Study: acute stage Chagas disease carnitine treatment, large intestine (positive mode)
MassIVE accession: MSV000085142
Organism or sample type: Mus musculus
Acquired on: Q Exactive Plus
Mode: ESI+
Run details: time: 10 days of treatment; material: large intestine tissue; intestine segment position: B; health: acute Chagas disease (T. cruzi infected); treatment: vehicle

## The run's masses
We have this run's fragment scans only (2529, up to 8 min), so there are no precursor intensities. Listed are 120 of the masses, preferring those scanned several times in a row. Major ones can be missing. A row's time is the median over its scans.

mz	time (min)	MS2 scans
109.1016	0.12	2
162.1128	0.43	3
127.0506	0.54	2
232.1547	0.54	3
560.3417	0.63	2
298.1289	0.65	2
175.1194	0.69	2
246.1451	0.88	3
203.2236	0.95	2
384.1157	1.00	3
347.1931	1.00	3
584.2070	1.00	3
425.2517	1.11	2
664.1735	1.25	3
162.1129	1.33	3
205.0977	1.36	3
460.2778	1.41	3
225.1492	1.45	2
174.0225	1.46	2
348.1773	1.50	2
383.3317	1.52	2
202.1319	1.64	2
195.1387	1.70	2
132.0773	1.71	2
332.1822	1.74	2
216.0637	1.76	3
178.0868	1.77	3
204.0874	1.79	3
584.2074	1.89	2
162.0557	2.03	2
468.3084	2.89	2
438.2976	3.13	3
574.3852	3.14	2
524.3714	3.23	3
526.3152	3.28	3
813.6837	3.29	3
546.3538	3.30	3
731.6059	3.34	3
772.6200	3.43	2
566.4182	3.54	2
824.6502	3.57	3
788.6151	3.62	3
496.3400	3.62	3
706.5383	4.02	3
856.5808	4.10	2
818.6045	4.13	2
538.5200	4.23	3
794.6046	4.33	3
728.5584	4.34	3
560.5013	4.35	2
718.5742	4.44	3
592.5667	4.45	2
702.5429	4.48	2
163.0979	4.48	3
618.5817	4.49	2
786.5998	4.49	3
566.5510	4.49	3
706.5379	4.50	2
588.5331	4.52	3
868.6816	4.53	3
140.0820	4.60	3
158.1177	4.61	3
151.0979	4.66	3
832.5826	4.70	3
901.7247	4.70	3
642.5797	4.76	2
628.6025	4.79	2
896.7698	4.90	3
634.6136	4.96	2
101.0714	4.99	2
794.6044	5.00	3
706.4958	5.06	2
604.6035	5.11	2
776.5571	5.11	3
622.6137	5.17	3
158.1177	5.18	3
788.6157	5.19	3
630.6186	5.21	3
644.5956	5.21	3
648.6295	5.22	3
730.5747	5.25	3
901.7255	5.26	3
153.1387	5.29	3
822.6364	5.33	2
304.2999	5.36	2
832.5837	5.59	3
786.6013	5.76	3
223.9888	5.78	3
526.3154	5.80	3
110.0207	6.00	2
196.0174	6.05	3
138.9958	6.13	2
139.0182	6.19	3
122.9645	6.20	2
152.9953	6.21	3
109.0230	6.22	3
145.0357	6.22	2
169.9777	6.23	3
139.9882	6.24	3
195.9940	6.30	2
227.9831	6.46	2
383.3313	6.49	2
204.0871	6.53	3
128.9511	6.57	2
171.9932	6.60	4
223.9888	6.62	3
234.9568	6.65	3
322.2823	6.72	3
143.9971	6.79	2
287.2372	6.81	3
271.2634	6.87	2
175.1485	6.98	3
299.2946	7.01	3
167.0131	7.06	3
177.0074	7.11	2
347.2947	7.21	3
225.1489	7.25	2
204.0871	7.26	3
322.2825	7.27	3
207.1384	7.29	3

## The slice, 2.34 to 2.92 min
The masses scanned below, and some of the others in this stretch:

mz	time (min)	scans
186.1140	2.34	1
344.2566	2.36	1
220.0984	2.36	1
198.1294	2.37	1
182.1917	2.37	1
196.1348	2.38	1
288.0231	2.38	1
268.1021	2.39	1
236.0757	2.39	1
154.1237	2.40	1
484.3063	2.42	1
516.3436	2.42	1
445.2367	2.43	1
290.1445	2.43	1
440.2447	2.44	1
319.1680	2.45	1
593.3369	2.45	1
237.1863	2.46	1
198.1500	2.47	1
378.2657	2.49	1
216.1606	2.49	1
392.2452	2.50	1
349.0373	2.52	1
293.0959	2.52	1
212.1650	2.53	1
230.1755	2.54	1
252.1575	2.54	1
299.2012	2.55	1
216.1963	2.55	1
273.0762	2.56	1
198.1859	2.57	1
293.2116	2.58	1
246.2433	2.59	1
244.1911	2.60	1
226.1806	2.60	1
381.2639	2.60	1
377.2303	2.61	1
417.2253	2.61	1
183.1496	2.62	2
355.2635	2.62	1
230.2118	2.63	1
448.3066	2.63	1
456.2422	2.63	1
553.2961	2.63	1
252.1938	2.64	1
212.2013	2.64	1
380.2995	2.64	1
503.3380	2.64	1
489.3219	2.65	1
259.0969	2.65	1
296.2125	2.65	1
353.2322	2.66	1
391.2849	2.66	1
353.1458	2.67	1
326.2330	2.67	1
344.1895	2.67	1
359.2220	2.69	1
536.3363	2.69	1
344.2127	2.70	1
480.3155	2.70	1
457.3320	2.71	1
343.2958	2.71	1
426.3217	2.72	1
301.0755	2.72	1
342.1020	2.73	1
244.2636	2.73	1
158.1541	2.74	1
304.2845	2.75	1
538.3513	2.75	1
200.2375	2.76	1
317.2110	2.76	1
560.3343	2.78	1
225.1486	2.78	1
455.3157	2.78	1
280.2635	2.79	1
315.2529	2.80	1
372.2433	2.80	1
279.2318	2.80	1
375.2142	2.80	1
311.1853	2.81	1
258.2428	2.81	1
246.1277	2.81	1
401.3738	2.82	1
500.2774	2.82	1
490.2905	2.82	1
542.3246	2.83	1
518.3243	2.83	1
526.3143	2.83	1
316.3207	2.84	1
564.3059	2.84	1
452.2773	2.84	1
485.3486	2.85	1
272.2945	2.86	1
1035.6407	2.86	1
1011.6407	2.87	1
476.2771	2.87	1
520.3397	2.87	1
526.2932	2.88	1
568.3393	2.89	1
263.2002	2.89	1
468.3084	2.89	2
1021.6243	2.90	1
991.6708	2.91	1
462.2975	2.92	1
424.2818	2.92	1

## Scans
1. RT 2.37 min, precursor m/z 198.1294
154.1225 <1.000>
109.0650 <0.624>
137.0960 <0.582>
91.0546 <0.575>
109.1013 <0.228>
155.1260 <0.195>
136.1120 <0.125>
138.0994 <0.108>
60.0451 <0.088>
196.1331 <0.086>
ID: Peaks explained: 109.1013 C8H13+, 91.0546 C7H7+. Ion formula C14H16N+; adduct and structure open. Some main peaks are unassigned, so the spectrum may be mixed.

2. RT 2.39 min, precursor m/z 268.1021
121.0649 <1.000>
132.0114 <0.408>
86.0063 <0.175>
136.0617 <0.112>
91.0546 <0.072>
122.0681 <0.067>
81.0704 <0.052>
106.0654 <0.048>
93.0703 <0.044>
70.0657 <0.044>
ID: Small ions: 91.0546 C7H7+, 81.0704 C6H9+.

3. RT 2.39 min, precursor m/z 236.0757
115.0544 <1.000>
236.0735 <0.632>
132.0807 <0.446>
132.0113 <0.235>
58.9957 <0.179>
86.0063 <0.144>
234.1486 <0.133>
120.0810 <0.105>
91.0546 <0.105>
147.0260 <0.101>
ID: Small ions: 132.0807 C9H10N+, 120.0810 C8H10N+, 115.0544 C9H7+, 91.0546 C7H7+.

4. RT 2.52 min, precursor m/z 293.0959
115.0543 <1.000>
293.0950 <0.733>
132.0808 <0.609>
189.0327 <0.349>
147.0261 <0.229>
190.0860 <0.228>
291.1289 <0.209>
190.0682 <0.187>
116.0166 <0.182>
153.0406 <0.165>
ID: Fragment formulas: 189.0327 C6H9N2O3S+, 147.0261 C9H7S+, 132.0808 C9H10N+, 115.0543 C9H7+. Ion formula probably C14H17N2O3S+. Estimated probability 0.52.

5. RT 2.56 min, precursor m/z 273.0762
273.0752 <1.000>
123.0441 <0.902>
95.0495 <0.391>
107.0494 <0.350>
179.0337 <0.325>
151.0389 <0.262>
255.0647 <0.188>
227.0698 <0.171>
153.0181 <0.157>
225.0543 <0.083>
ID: Assigned ions: 255.0647 C15H11O4+, 179.0337 C9H7O4+, 151.0389 C8H7O3+, 123.0441 C7H7O2+, 107.0494 C7H7O+, 95.0495 C6H7O+. [M+H]+ of C15H12O5; best candidate, uncertain: BIDD:ER0071, O=C1c2c(O)cc(O)cc2OCC1c1ccc(O)cc1. Estimated probability 0.52. Likely class: Isoflavonoids.
Possible structures for C15H12O5 [M+H]+ (probability):
52% BIDD:ER0071, O=C1c2c(O)cc(O)cc2OCC1c1ccc(O)cc1
18% 6-Hydroxydihydrodaidzein, O=C1c2cc(O)c(O)cc2OCC1c1ccc(O)cc1
5% 8-Hydroxydihydrodaidzein, O=C1c2ccc(O)c(O)c2OCC1c1ccc(O)cc1
4% 7,8-dihydroxy-3-(4-hydroxyphenyl)-3,4-dihydrochromen-2-one, O=C1Oc2c(ccc(O)c2O)CC1c1ccc(O)cc1
21% something else

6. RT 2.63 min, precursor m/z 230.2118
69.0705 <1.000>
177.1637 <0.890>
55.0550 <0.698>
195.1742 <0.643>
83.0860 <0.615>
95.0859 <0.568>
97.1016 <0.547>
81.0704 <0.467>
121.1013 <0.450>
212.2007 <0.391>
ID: Peaks explained: 195.1742 C13H23O+, 177.1637 C13H21+, 95.0859 C7H11+, 83.0860 C6H11+, 69.0705 C5H9+, 55.0550 C4H7+. Ion formula C13H28NO2+; adduct and structure open. Estimated probability 0.99. Likely class: Fatty Acyls.

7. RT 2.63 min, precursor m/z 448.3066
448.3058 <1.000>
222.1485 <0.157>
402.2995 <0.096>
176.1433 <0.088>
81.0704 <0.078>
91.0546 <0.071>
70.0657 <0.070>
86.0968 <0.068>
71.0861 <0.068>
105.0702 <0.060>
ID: Ion formula C26H42NO5+; adduct and structure open. This ion alone may not settle the call. Estimated probability 0.94.

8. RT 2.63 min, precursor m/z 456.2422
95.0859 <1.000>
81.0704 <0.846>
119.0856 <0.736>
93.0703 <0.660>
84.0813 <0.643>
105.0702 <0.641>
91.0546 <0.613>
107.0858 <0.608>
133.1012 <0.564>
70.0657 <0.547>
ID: Ion formula C23H38NO6S+; adduct and structure open. A better scan would help confirm this. Estimated probability 0.91.

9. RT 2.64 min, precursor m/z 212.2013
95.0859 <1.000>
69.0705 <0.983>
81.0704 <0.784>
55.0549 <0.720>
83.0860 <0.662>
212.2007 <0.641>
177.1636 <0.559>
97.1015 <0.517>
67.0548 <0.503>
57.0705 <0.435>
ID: Ion formula C13H26NO+; adduct and structure open. Estimated probability 1.00.

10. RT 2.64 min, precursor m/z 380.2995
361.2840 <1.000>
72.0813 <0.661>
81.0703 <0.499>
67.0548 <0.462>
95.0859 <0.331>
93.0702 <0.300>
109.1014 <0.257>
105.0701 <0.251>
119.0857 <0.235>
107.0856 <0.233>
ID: Ion formula probably C22H39N2O3+. What was isolated is the M+1 isotope of that ion. Estimated probability 0.59.

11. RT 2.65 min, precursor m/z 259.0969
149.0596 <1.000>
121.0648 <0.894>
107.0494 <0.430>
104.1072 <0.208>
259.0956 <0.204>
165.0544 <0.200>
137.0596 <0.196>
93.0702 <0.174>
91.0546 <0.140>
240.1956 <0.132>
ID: Assigned ions: 149.0596 C9H9O2+, 121.0648 C8H9O+, 107.0494 C7H7O+. [M+H]+ of C15H14O4: O-Desmethylangolensin, CC(C(=O)c1ccc(O)cc1O)c1ccc(O)cc1. Estimated probability 0.94. Likely class: Stilbenes.
Possible structures for C15H14O4 [M+H]+ (probability):
94% O-Desmethylangolensin, CC(C(=O)c1ccc(O)cc1O)c1ccc(O)cc1
6% something else

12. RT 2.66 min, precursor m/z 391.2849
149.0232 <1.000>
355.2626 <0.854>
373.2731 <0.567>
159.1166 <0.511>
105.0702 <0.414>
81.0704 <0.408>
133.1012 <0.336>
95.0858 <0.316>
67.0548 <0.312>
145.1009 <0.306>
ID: Fragments: 373.2731 C24H37O3+, 355.2626 C24H35O2+, 159.1166 C12H15+, 149.0232 C8H5O3+. Formula only (level 4): ion C24H39O4+; adduct uncertain.

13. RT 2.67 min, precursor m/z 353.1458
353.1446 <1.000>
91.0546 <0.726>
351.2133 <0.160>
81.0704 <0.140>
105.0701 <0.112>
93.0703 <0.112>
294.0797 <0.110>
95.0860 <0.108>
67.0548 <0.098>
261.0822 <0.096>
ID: Ion formula C25H22P+; adduct and structure open.

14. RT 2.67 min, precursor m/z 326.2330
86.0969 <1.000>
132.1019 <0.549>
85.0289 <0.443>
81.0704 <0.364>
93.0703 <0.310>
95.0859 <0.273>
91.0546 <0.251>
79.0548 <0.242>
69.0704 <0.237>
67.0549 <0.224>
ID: Assigned product ions: 132.1019 C6H14NO2+, 86.0969 C5H12N+. Ion formula C18H32NO4+; adduct and structure open. Estimated probability 1.00. Likely class: Carboxylic acids and derivatives.
Possible structures for C18H31NO4 [M+H]+ (probability):
21% N-<9,10-dihydrojasmonoyl>-(S)-isoleucine, CCCCCC1C(=O)CCC1CC(=O)NC(C(=O)O)C(C)CC
79% something else

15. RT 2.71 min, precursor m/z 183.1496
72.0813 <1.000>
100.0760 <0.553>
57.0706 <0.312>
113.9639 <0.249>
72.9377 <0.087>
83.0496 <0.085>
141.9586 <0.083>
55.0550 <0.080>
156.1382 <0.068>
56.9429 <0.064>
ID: Assigned ions: 100.0760 C5H10NO+, 83.0496 C5H7O+, 72.0813 C4H10N+, 57.0706 C4H9+. Ion formula C10H19N2O+; adduct and structure open. Estimated probability 1.00.

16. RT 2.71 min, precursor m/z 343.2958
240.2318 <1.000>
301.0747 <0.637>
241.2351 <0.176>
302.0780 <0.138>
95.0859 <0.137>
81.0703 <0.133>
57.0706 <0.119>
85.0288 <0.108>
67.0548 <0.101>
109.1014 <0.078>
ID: Fragment formulas: 240.2318 C15H30NO+, 95.0859 C7H11+, 85.0288 C4H5O2+, 81.0703 C6H9+, 67.0548 C5H7+, 57.0706 C4H9+. Ion formula C19H39N2O3+; adduct and structure open. Estimated probability 1.00. Likely class: Carboxylic acids and derivatives.

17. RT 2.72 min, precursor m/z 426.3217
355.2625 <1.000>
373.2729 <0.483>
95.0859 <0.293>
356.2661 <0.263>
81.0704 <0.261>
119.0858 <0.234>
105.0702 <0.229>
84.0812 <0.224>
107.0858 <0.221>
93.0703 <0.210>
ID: Peaks explained: 373.2729 C24H37O3+, 355.2625 C24H35O2+, 95.0859 C7H11+. Ion formula C24H44NO5+; adduct and structure open. Estimated probability 1.00. Likely class: Steroids and steroid derivatives.

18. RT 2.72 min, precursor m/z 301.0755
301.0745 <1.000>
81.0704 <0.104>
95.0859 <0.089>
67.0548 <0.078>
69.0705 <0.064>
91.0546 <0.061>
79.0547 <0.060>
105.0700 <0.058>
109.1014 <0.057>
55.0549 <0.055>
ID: Small ions: 95.0859 C7H11+, 91.0546 C7H7+, 81.0704 C6H9+, 69.0705 C5H9+, 67.0548 C5H7+. Often a marker: 91.0546 (benzyl or tropylium); isomers are possible. Tentative formulas, best first: C14H13N4O2S+ 0.41.

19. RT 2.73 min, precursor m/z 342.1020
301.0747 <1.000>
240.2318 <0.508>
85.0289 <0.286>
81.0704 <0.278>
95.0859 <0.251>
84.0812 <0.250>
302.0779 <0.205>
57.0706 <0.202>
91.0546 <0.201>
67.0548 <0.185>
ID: Small ions: 95.0859 C7H11+, 85.0289 C4H5O2+, 84.0812 C5H10N+, 81.0704 C6H9+, 57.0706 C4H9+. Often a marker: 84.0812 (lysine or pipecolate immonium); isomers are possible.

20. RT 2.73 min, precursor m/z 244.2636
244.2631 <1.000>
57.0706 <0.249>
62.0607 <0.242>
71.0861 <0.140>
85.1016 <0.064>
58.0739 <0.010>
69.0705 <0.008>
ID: Ion formula C15H34NO+; adduct and structure open. Estimated probability 1.00.

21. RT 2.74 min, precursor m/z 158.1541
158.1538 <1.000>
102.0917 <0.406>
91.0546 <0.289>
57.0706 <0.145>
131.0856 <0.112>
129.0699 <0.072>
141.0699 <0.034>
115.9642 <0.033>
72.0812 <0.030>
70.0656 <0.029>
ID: Losses from the precursor: C4H8 to 102.0917. Assigned product ions: 102.0917 C5H12NO+, 57.0706 C4H9+. Ion C9H20NO+, likely [M+H]+ of C9H19NO; structure open. Estimated probability 0.82.

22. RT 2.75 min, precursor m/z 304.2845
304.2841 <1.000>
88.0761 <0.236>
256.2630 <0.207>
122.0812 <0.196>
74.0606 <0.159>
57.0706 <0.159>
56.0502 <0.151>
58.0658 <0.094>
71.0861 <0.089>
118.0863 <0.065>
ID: Peaks explained: 256.2630 C16H34NO+, 122.0812 C4H12NO3+, 88.0761 C4H10NO+. Ion formula C17H38NO3+; adduct and structure open. Estimated probability 0.98. Likely class: Organonitrogen compounds.

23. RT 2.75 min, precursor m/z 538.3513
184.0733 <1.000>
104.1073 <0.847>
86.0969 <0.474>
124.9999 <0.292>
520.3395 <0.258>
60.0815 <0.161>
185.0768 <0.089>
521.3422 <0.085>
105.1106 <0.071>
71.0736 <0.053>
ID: Assigned product ions: 520.3395 C26H51NO7P+, 184.0733 C5H15NO4P+, 124.9999 C2H6O4P+, 104.1073 C5H14NO+, 86.0969 C5H12N+, 60.0815 C3H10N+. Probably LPC 18:1;O, C26H52NO8P, as [M+H]+. Estimated probability 0.88.

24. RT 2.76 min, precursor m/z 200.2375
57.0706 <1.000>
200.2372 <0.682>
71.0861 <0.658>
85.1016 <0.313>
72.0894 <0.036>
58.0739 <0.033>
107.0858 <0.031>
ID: Assigned product ions: 85.1016 C6H13+, 71.0861 C5H11+, 57.0706 C4H9+. Ion formula C13H30N+; adduct and structure open. Estimated probability 1.00. Likely class: Organonitrogen compounds.

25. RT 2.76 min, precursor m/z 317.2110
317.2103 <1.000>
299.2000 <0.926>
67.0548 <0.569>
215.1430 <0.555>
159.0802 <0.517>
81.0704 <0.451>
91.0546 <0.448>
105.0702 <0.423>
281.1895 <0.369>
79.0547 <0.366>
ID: Fragment formulas: 299.2000 C20H27O2+, 215.1430 C15H19O+, 159.0802 C11H11O+, 67.0548 C5H7+. Ion formula C20H29O3+; adduct and structure open. Estimated probability 1.00.
Possible structures (probability):
11% prostaglandin J2, CCCCCC(O)C=CC1=C(C=CCCCCC(=O)O)CCC1=O as [M+H-H2O]+
9% CCCCC=CC=CC1=C(C=CCCCCC(=O)O)CCC1=O as [M+H]+
80% something else

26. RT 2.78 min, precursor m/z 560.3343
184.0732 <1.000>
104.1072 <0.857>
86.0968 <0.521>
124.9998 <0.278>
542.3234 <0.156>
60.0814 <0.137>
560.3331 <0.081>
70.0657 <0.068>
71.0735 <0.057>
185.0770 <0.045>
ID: Elutes with scan 23, and together they fit one molecule, C26H52NO8P, as [M+H]+ there and [M+Na]+ here. Without that clue: Losses from the precursor: H2O to 542.3234. Peaks explained: 184.0732 C5H15NO4P+, 104.1072 C5H14NO+, 86.0968 C5H12N+. Ion C28H51NO8P+, likely [M+H]+ of C28H50NO8P; structure open. Estimated probability 0.99. Likely class: Glycerophospholipids.

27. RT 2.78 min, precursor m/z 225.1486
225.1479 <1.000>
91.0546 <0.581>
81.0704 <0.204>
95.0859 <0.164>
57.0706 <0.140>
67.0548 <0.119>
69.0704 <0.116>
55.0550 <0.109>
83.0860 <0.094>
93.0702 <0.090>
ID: Peaks explained: 95.0859 C7H11+, 91.0546 C7H7+, 81.0704 C6H9+, 69.0704 C5H9+, 67.0548 C5H7+, 57.0706 C4H9+. Ion formula C13H21O3+; adduct and structure open. Estimated probability 1.00.
Possible structures for C13H20O3 [M+H]+ (probability):
12% Methyl jasmonate, CCC=CCC1C(=O)CCC1CC(=O)OC
88% something else

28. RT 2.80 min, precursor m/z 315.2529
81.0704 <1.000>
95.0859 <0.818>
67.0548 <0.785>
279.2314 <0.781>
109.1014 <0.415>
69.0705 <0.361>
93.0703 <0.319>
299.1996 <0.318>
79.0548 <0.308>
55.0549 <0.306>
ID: Losses from the precursor: 2 H2O to 279.2314. Assigned product ions: 279.2314 C18H31O2+, 109.1014 C8H13+, 95.0859 C7H11+, 81.0704 C6H9+, 69.0705 C5H9+, 67.0548 C5H7+. A weak lead: FA 18:1;O2, C18H34O4, [M+H]+. Estimated probability 0.53.

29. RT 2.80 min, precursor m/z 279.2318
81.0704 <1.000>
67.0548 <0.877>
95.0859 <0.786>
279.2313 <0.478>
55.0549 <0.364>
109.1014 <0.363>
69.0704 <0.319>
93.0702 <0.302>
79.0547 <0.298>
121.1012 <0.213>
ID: Elutes with scan 28, and together they fit one molecule, C18H34O4, as [M+H]+ there and [M+H-2H2O]+ here. The ion is then C18H31O2+.

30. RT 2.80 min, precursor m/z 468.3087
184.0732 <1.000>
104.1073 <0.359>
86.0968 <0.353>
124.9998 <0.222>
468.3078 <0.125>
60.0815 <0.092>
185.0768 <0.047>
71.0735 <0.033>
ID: Assigned product ions: 184.0732 C5H15NO4P+, 104.1073 C5H14NO+, 86.0968 C5H12N+. LPC 14:0, C22H46NO7P, [M+H]+; lysophosphatidylcholine by its class-specific fragments.

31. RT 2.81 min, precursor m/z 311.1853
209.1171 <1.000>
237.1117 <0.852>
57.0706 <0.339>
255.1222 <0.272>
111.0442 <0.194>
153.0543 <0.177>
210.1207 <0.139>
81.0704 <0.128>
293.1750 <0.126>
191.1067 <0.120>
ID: Peaks explained: 255.1222 C13H19O5+, 237.1117 C13H17O4+, 209.1171 C12H17O3+, 57.0706 C4H9+. Ion formula C17H27O5+; adduct and structure open. Estimated probability 0.99.

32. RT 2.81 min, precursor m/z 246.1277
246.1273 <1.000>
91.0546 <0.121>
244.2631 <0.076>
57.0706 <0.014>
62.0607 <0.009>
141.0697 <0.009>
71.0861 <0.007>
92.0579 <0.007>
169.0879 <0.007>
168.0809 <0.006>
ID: Assigned ions: 141.0697 C11H9+, 91.0546 C7H7+, 57.0706 C4H9+. Ion formula probably C18H16N+. Estimated probability 0.70.

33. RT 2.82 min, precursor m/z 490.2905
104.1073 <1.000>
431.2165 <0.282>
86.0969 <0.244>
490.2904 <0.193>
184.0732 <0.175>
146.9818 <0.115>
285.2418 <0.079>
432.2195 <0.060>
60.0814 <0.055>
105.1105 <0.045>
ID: Comes out with scan 30, and together they fit one molecule, C22H46NO7P, as [M+H]+ there and [M+Na]+ here. The precursor loses C3H9N (trimethylamine) to 431.2165. Marker ions: 104.1073 choline. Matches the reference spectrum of LPC 14:0: C22H46NO7P, ion [M+Na]+. Class: lysophosphatidylcholine.

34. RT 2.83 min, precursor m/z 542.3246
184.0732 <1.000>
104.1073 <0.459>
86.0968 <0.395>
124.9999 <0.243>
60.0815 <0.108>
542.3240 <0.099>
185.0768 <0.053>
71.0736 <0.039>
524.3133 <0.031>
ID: Ion formula C26H50NNaO7P+; adduct and structure open. This ion alone may not settle the call. Estimated probability 0.94.

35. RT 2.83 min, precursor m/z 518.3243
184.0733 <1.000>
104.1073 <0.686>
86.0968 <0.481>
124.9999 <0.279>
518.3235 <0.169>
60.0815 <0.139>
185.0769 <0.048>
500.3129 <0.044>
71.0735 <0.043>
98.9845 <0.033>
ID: Ion formula C24H50NNaO7P+; adduct and structure open. Estimated probability 0.90. Likely class: Glycerophospholipids. This ion alone may not settle the call.

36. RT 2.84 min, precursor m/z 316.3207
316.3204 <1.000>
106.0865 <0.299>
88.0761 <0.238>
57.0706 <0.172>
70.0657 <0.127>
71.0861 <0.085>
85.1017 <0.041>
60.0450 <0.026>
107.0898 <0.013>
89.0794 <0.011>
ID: Fragment formulas: 85.1017 C6H13+, 71.0861 C5H11+, 57.0706 C4H9+. Ion formula C19H42NO2+; adduct and structure open. Estimated probability 1.00.

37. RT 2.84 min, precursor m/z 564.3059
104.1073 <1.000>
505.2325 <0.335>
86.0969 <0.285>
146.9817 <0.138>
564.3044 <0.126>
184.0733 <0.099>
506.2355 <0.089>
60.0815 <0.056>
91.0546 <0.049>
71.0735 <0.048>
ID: Losses from the precursor: C3H9N to 505.2325. Assigned ions: 505.2325 C25H39NaO7P+, 146.9817 C2H5NaO4P+, 104.1073 C5H14NO+, 86.0969 C5H12N+. A weak lead: LPC 20:5, C28H48NO7P, [M+Na]+. Estimated probability 0.66.

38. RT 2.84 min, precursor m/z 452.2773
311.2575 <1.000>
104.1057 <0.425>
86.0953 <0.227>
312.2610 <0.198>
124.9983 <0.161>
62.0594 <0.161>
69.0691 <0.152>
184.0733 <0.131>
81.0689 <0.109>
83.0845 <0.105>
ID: Losses from the precursor: C2H8NO4P to 311.2575. Ion formula C21H43NO7P+; adduct and structure open. Estimated probability 0.98. Likely class: Glycerophospholipids. A better scan would help confirm this.

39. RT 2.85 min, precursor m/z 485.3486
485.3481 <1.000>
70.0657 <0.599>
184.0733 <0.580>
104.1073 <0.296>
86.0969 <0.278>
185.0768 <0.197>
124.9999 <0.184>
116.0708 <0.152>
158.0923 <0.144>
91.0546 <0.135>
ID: Small ions: 158.0923 C6H12N3O2+, 116.0708 C5H10NO2+, 104.1073 C5H14NO+, 86.0969 C5H12N+, 70.0657 C4H8N+. Often a marker: 104.1073 (choline), 70.0657 (proline immonium); isomers are possible.

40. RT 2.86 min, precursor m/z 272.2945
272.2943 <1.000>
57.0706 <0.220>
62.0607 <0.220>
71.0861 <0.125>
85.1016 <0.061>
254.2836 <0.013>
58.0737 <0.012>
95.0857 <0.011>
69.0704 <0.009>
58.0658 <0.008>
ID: Fragment formulas: 62.0607 C2H8NO+, 57.0706 C4H9+. Ion C17H38NO+, likely [M+H]+ of C17H37NO; structure open. Estimated probability 0.99.
Possible structures for C17H37NO [M+H]+ (probability):
12% CCCCCCCCCCCCCC(C)NCCO (in silico)
10% 2-pentadecoxyethanamine, CCCCCCCCCCCCCCCOCCN
78% something else

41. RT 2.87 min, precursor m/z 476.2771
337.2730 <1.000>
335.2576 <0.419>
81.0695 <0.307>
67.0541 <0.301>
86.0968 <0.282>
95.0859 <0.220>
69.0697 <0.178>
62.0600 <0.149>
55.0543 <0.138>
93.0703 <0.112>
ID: [M+H]+ of LPE 18:3, C23H42NO7P (rule-based lipid annotation). Double-bond position and branching are not determined.

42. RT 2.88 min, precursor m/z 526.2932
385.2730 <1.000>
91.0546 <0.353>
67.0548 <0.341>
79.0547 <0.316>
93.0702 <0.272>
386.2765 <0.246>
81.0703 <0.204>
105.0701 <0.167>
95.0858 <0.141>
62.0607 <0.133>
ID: [M+H]+ of LPE 22:6, C27H44NO7P (rule-based lipid annotation).

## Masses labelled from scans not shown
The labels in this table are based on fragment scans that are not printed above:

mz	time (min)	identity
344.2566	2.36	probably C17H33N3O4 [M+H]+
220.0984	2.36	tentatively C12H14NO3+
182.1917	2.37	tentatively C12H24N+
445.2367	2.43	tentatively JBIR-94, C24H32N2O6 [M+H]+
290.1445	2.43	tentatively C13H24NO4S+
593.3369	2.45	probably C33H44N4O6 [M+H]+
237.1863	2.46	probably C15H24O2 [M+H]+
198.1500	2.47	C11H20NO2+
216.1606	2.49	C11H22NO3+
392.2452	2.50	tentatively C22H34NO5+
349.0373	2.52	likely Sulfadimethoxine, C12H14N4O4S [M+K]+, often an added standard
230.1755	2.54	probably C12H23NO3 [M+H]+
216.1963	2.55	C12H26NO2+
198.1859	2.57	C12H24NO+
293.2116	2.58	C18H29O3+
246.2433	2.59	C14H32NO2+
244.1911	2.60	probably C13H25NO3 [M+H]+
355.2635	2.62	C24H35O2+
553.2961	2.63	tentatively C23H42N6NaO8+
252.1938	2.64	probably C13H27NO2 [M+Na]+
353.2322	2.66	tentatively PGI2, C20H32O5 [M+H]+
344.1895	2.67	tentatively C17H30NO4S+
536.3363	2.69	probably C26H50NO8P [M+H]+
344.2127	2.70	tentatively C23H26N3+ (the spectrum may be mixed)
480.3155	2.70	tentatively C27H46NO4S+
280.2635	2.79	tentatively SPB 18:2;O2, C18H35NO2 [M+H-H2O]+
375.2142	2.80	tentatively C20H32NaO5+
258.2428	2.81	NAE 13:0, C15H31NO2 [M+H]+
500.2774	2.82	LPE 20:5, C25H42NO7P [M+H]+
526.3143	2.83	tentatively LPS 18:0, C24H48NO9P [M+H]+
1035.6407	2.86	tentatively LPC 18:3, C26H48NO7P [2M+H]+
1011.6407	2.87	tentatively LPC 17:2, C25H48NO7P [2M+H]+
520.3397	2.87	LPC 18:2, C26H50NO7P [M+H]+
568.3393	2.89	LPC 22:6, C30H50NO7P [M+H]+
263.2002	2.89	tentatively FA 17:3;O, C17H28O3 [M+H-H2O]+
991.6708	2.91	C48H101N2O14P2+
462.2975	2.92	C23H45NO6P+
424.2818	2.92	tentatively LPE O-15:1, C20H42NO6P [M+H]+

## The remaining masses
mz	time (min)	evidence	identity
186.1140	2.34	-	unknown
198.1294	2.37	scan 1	probably C14H16N+ (the spectrum may be mixed)
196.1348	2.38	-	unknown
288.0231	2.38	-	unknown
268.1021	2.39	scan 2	unknown
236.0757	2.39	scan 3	unknown
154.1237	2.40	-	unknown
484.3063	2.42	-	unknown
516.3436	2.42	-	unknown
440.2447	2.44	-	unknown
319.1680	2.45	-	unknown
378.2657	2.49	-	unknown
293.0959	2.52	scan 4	tentatively C14H17N2O3S+
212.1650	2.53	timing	probably [M+H-H2O]+ of the molecule that gives 230.1755 (C12H23NO3)
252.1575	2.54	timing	probably [M+Na]+ of the molecule that gives 230.1755 (C12H23NO3)
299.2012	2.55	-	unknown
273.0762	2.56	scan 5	tentatively BIDD:ER0071, C15H12O5 [M+H]+
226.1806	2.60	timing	probably [M+H-H2O]+ of the molecule that gives 244.1911 (C13H25NO3)
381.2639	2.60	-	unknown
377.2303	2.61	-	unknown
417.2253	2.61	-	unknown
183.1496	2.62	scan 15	C10H19N2O+
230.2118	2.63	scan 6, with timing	probably [M+H]+ of the molecule that gives 252.1938 (C13H27NO2)
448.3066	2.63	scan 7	probably C26H42NO5+
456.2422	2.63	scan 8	probably C23H38NO6S+
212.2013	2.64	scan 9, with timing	probably [M+H-H2O]+ of the molecule that gives 252.1938 (C13H27NO2)
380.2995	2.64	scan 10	perhaps an isotope peak of C22H39N2O3+
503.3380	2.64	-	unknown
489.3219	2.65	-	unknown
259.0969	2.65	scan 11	O-Desmethylangolensin, C15H14O4 [M+H]+
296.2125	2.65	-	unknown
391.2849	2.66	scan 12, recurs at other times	C24H39O4+ (perhaps background, or a peak's tail)
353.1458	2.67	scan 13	probably C25H22P+
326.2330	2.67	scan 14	C18H32NO4+
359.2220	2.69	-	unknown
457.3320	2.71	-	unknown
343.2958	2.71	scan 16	C19H39N2O3+
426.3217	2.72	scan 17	C24H44NO5+
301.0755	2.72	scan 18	unknown
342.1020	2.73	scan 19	unknown
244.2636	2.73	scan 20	C15H34NO+
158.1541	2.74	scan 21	probably C9H19NO [M+H]+
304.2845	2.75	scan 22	C17H38NO3+
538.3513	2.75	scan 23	likely LPC 18:1;O, C26H52NO8P [M+H]+
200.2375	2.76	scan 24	C13H30N+
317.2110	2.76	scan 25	C20H29O3+
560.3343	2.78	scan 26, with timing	probably C28H50NO8P [M+H]+, though it may just be [M+Na]+ of the molecule that gives 538.3513 (likely LPC 18:1;O)
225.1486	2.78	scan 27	C13H21O3+
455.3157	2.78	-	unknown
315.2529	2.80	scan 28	tentatively FA 18:1;O2, C18H34O4 [M+H]+
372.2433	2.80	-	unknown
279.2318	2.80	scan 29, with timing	probably [M+H-2H2O]+ of the molecule that gives 315.2529 (tentatively FA 18:1;O2)
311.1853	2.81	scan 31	C17H27O5+
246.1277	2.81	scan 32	tentatively C18H16N+
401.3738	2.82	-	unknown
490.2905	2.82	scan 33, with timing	probably [M+Na]+ of the molecule that gives 468.3084 (LPC 14:0)
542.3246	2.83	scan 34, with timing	probably C26H50NNaO7P+, though it may just be [M+H]+ of the molecule that gives 564.3059 (tentatively LPC 20:5)
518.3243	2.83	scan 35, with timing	probably C24H50NNaO7P+, though it may just be [M+H]+ of the molecule that gives 1035.6407 (tentatively LPC 18:3)
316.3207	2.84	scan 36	C19H42NO2+
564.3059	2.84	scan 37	tentatively LPC 20:5, C28H48NO7P [M+Na]+
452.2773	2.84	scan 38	probably C21H43NO7P+
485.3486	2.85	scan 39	unknown
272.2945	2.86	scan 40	probably C17H37NO [M+H]+
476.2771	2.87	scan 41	LPE 18:3, C23H42NO7P [M+H]+
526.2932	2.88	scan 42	LPE 22:6, C27H44NO7P [M+H]+
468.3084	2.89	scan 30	LPC 14:0, C22H46NO7P [M+H]+
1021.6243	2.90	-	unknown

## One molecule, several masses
- At 2.54 min, 3 masses probably come from one molecule, C12H23NO3: 230.1755 [M+H]+, 252.1575 [M+Na]+ and 212.1650 [M+H-H2O]+.
- At 2.60 min, 2 masses probably come from one molecule, C13H25NO3: 244.1911 [M+H]+ and 226.1806 [M+H-H2O]+.
- At 2.64 min, 3 masses probably come from one molecule, C13H27NO2: 252.1938 [M+Na]+, 230.2118 [M+H]+ and 212.2013 [M+H-H2O]+.
- At 2.80 min, 2 masses probably come from one molecule, tentatively FA 18:1;O2 (C18H34O4): 315.2529 [M+H]+ and 279.2318 [M+H-2H2O]+.
- At 2.89 min, 2 masses probably come from one molecule, LPC 14:0 (C22H46NO7P): 468.3084 [M+H]+ and 490.2905 [M+Na]+.